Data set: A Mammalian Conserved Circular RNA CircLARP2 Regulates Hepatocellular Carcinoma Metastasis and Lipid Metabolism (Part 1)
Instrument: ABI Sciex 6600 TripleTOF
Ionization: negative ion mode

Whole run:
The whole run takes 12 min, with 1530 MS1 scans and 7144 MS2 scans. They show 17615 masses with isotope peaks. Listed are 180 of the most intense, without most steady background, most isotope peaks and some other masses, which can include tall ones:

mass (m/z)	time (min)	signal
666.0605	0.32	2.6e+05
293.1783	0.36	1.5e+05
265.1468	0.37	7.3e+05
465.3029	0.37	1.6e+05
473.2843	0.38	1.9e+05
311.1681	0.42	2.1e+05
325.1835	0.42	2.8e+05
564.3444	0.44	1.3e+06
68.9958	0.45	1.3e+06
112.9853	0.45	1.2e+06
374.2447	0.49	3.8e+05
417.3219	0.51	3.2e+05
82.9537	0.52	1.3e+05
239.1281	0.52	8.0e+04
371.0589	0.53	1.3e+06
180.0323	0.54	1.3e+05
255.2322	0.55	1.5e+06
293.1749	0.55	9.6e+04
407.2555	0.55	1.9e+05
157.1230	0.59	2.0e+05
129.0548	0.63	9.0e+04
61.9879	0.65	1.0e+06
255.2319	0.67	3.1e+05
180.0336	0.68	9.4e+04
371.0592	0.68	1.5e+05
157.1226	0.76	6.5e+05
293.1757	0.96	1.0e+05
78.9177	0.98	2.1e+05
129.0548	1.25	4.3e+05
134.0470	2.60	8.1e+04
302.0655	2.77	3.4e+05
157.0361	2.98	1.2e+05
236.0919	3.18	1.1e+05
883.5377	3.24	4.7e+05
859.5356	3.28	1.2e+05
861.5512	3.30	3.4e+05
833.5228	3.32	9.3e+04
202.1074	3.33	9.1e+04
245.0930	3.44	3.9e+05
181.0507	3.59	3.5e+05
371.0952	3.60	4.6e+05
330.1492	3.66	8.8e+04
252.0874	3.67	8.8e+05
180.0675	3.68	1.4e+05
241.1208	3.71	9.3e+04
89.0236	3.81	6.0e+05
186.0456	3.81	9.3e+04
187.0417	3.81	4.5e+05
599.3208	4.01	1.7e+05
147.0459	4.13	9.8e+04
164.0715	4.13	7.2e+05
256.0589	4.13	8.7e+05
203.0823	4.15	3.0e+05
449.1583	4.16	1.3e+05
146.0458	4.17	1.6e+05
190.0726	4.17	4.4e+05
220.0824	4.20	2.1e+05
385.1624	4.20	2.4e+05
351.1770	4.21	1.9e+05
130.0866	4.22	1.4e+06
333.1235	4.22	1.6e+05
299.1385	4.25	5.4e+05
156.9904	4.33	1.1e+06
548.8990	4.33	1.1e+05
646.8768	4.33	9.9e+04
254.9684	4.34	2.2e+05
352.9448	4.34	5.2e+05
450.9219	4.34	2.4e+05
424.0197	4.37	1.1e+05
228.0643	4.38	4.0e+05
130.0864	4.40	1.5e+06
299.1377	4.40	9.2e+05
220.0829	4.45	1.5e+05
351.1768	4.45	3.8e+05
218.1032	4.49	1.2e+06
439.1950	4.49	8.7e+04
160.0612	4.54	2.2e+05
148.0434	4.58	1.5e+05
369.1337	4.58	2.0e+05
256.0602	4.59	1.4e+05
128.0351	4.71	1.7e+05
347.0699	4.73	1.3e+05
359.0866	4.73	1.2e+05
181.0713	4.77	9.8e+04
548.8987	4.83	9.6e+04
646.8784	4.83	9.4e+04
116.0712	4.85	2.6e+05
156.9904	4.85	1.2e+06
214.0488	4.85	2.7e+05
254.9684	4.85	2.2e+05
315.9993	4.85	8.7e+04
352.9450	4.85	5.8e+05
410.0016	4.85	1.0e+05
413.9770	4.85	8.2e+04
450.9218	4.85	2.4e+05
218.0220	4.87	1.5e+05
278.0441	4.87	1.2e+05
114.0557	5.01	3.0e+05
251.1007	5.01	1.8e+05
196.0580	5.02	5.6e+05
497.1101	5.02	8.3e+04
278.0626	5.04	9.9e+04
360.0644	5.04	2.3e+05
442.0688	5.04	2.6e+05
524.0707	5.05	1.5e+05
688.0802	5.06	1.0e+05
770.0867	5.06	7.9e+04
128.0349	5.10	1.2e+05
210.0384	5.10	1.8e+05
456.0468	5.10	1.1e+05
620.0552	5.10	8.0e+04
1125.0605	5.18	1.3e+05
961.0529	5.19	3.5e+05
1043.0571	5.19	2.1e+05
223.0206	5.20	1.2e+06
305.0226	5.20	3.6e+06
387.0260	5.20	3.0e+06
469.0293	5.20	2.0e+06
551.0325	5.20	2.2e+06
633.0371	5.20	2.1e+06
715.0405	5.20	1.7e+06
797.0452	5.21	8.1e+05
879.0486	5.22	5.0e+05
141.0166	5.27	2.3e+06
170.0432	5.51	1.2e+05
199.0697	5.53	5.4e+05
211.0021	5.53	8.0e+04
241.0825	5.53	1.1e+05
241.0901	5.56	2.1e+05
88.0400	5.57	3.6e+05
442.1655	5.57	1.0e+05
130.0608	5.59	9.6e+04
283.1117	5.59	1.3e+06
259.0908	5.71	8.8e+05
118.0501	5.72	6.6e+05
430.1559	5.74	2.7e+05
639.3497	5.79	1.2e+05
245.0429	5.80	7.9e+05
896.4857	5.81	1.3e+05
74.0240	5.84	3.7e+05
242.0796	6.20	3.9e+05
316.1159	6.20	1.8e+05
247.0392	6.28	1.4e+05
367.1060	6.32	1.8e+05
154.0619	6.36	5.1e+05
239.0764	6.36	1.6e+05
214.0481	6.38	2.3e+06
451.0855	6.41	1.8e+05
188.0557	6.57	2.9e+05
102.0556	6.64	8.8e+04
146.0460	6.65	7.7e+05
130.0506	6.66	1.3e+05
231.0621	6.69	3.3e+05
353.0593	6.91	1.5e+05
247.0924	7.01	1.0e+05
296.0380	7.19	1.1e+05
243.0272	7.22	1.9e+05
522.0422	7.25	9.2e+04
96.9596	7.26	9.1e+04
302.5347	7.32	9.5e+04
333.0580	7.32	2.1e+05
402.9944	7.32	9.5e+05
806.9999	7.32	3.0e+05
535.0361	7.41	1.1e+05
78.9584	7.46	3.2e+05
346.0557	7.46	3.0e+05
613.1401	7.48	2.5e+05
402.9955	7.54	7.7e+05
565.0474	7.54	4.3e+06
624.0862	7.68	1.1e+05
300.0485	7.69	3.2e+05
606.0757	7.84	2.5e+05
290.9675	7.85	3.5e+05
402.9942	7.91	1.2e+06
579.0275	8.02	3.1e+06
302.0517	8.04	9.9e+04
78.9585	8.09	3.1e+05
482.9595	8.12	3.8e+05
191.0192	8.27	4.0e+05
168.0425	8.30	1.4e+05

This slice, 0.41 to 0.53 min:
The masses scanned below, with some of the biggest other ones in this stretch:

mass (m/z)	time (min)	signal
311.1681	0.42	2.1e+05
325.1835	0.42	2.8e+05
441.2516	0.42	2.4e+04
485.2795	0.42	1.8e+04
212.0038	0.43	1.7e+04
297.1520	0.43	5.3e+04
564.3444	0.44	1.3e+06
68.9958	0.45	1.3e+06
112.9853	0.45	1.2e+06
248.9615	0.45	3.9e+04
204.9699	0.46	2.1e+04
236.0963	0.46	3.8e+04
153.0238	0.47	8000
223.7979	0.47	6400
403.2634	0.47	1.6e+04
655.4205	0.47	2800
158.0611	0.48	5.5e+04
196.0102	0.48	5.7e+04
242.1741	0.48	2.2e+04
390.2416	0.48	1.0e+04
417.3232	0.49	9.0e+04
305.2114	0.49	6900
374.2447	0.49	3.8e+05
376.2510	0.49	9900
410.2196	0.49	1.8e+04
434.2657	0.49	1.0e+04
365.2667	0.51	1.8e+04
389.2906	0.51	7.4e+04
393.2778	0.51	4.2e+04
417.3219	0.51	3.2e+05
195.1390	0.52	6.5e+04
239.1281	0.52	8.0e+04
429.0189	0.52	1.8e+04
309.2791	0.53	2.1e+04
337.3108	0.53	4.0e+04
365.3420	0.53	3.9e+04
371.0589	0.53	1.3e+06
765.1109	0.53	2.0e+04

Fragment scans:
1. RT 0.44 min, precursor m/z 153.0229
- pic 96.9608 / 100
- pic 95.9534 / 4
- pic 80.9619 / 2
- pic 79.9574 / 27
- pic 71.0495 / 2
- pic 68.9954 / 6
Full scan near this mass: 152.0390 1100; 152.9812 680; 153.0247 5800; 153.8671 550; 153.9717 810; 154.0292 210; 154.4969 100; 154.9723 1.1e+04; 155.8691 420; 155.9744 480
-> C4H9O4S-; most likely C4H10O4S as [M-H]-. No structure assigned.
Structure candidates for C4H10O4S [M-H]-, most likely first:
Butyl hydrogen sulfate, CCCCOS(=O)(=O)O (0.36)
2-methylpropyl hydrogen sulfate, CC(C)COS(=O)(=O)O (0.05)
something else (0.59)
Peak assignments:
96.9608 = HO4S- (loss of C4H8)

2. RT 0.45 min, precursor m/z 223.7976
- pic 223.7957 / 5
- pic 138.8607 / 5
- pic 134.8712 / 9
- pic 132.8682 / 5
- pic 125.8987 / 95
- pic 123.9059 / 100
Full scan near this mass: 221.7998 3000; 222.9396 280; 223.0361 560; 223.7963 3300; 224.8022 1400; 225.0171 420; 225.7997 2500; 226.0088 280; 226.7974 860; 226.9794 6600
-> Reads as inorganic or metal-containing ion. A better scan would help confirm this.

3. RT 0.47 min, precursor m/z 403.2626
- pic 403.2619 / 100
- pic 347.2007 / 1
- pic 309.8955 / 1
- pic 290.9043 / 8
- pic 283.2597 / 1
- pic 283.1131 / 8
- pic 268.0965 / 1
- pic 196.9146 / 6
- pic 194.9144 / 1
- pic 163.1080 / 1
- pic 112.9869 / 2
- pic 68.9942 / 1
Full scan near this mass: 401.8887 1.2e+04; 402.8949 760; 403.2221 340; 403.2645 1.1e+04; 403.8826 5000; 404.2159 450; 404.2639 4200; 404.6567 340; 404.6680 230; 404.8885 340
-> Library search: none. Formula: undetermined. Neutral losses: C4H8 to 347.2007. Fragments with one fitting formula: 163.1080 C6H15N2O3-.

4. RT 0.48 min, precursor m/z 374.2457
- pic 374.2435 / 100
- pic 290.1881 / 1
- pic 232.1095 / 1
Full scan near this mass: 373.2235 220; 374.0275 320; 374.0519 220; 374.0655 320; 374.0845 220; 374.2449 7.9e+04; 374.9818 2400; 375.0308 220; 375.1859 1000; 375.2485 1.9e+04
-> C21H32N3O3-; most likely C21H33N3O3 as [M-H]-. No structure assigned.
Structure candidates for C21H33N3O3 [M-H]-, most likely first:
CC(C)(C)C(=O)Nc1cc(NC(=O)C(C)(C)C)cc(NC(=O)C(C)(C)C)c1 (0.16)
CC(C)CC(=O)Nc1cc(NC(=O)C(C)(C)C)cc(NC(=O)C(C)(C)C)c1 (0.07)
N-tert-butyl-3,5-bis(3-methylbutanoylamino)benzamide, CC(C)CC(=O)Nc1cc(NC(=O)CC(C)C)cc(C(=O)NC(C)(C)C)c1 (0.05)
something else (0.72)
Peak assignments:
232.1095 = C12H14N3O2-
290.1881 = C16H24N3O2- (loss of C5H8O)
374.2435 = precursor

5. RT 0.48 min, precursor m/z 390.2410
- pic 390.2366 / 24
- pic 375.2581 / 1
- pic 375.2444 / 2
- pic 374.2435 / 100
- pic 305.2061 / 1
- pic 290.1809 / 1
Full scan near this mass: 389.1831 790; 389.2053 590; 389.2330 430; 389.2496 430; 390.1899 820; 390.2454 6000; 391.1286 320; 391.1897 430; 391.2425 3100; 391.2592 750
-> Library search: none. Formula candidates: C21H32N3O4-, score 0.09.

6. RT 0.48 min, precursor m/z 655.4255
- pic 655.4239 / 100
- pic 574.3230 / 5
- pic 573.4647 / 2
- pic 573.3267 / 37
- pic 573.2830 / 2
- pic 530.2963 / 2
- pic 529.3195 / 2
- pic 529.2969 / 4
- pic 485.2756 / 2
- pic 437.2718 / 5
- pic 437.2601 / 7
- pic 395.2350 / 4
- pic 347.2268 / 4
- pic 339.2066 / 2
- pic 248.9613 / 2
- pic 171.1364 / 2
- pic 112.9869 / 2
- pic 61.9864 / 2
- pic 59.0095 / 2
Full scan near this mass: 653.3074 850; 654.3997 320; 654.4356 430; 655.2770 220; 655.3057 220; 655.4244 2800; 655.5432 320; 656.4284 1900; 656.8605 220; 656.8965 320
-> Best ion formula, uncertain: C39H59O8-. A better scan would help confirm this.

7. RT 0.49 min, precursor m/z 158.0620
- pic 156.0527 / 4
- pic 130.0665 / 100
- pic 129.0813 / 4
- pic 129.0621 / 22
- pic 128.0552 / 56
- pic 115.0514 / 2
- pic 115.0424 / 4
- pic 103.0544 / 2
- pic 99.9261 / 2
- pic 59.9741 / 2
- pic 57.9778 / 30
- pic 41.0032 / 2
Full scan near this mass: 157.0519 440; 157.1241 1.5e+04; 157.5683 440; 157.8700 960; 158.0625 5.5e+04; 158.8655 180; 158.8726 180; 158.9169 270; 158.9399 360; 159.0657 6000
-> Composition C10H8NO-; not identified further. A better scan would help confirm this.

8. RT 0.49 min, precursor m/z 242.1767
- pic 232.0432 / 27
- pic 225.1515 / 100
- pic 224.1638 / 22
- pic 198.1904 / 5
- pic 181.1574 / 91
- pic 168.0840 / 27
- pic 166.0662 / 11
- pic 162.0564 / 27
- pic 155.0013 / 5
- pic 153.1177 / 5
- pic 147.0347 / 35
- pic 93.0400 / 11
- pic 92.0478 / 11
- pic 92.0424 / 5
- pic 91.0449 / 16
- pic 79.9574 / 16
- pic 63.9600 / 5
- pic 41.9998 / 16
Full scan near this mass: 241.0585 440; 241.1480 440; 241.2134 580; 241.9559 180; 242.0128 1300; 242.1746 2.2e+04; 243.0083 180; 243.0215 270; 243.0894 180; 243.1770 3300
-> Composition C13H24NO3-; not identified further. A better scan would help confirm this. Some main peaks are unassigned, so the spectrum may be mixed.

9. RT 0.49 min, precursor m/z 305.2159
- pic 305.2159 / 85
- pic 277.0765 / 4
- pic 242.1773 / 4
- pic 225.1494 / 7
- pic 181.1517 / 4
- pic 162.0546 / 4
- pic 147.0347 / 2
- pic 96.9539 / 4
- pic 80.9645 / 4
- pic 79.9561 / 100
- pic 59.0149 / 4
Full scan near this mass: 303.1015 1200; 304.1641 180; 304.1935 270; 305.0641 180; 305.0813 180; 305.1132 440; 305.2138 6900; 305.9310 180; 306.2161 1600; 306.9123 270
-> Tentatively 1-Hexadecanesulfonic acid, CCCCCCCCCCCCCCCCS(=O)(=O)O or a related isomer (C16H34O3S, [M-H]-). A better scan would help confirm this.

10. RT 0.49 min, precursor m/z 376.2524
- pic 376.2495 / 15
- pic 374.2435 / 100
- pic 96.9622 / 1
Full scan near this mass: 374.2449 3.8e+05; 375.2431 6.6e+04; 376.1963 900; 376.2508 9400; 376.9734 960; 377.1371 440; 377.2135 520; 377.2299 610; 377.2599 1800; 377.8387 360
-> Best ion formula, uncertain: C21H32N3O3-. The selected precursor is its M+2 isotope peak.

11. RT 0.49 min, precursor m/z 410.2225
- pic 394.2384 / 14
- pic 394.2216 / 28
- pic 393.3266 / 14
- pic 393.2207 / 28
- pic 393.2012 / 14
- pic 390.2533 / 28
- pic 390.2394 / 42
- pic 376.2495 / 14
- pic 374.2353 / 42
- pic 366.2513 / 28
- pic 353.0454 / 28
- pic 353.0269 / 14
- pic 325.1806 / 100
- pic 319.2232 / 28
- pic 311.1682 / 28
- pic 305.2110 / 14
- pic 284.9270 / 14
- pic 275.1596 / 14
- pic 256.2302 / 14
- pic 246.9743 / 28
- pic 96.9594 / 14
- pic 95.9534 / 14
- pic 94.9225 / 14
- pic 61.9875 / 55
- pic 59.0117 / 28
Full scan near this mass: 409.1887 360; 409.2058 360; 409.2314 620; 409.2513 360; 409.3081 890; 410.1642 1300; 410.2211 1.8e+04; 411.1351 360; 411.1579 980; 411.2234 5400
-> Elutes with scan 4, and together they fit one molecule, C21H33N3O3, as [M-H]- there and [M+Cl]- here. That would make the ion C21H33ClN3O3-.

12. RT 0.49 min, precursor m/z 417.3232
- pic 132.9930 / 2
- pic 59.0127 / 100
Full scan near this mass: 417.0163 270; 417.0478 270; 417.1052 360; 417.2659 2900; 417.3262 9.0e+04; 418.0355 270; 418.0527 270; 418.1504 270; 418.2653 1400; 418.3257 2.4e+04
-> Composition C23H45O6-; not identified further. A better scan would help confirm this.
Peak assignments:
59.0127 = C2H3O2-

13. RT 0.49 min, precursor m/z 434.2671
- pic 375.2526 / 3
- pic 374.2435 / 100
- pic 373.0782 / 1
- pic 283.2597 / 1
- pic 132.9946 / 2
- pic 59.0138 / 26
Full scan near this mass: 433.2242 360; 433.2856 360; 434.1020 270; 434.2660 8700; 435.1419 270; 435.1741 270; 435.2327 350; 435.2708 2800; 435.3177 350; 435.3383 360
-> Comes out with scan 4, and together they fit one molecule, C21H33N3O3, as [M-H]- there and [M+CH3COO]- here. That would make the ion C23H36N3O5-.
Peak assignments:
59.0138 = C2H3O2-
374.2435 = C21H32N3O3- (loss of C2H4O2)

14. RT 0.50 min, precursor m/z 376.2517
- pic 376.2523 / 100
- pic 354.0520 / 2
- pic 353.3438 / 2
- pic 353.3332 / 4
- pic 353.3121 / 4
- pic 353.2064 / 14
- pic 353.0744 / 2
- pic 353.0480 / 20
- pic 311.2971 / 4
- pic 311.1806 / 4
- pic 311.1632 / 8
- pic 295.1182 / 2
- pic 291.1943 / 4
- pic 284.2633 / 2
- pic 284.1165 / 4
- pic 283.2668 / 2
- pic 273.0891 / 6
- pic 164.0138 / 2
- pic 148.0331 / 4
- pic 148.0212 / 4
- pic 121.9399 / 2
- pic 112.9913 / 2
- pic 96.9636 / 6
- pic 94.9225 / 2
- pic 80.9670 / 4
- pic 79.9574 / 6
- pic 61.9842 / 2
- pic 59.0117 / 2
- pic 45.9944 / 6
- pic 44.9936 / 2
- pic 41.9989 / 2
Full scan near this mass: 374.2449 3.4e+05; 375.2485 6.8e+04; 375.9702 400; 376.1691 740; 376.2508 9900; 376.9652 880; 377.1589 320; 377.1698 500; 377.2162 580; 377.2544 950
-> Best ion formula, uncertain: C21H32N3O3-. The selected precursor is its M+2 isotope peak.

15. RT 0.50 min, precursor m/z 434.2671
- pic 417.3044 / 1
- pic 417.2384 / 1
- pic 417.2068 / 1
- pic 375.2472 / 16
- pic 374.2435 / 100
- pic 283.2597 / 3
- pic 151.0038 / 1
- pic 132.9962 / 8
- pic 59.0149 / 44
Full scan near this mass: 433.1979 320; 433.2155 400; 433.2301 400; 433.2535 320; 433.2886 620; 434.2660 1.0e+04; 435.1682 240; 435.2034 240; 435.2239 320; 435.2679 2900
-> Elutes with scan 4, and together they fit one molecule, C21H33N3O3, as [M-H]- there and [M+CH3COO]- here. The ion is then C23H36N3O5-.
Peak assignments:
59.0149 = C2H3O2-
374.2435 = C21H32N3O3- (loss of C2H4O2)

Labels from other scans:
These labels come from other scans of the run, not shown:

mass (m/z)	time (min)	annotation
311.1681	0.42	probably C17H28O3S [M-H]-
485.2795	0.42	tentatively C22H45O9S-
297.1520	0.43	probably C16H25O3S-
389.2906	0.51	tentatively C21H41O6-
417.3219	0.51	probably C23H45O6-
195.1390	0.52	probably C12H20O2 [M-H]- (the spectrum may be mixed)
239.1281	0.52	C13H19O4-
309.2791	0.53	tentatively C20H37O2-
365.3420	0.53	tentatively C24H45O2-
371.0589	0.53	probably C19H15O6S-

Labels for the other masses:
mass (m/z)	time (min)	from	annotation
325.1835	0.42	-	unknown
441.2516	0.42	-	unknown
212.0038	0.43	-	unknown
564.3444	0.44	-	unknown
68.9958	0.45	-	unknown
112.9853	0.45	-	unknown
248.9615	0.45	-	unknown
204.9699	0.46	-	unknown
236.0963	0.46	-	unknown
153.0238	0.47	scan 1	probably C4H10O4S [M-H]-
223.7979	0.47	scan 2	probably an inorganic or metal-containing ion
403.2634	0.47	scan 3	unknown
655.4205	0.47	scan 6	tentatively C39H59O8-
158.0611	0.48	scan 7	probably C10H8NO-
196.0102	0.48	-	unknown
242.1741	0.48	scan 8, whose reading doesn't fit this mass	unknown
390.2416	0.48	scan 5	unknown
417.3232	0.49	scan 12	probably C23H45O6-
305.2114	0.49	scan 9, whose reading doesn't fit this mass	unknown
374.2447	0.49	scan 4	probably C21H33N3O3 [M-H]-
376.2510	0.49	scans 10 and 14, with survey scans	probably an isotope peak of 374.2447
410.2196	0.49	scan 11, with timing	probably [M+Cl]- of the molecule that gives 374.2447 (C21H33N3O3)
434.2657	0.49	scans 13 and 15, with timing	probably [M+CH3COO]- of the molecule that gives 374.2447 (C21H33N3O3)
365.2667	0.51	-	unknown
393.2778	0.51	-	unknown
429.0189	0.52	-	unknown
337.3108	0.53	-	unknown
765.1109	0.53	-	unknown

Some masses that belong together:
- At 0.49 min, 3 masses probably come from one molecule, C21H33N3O3: 374.2447 [M-H]-, 434.2657 [M+CH3COO]- and 410.2196 [M+Cl]-.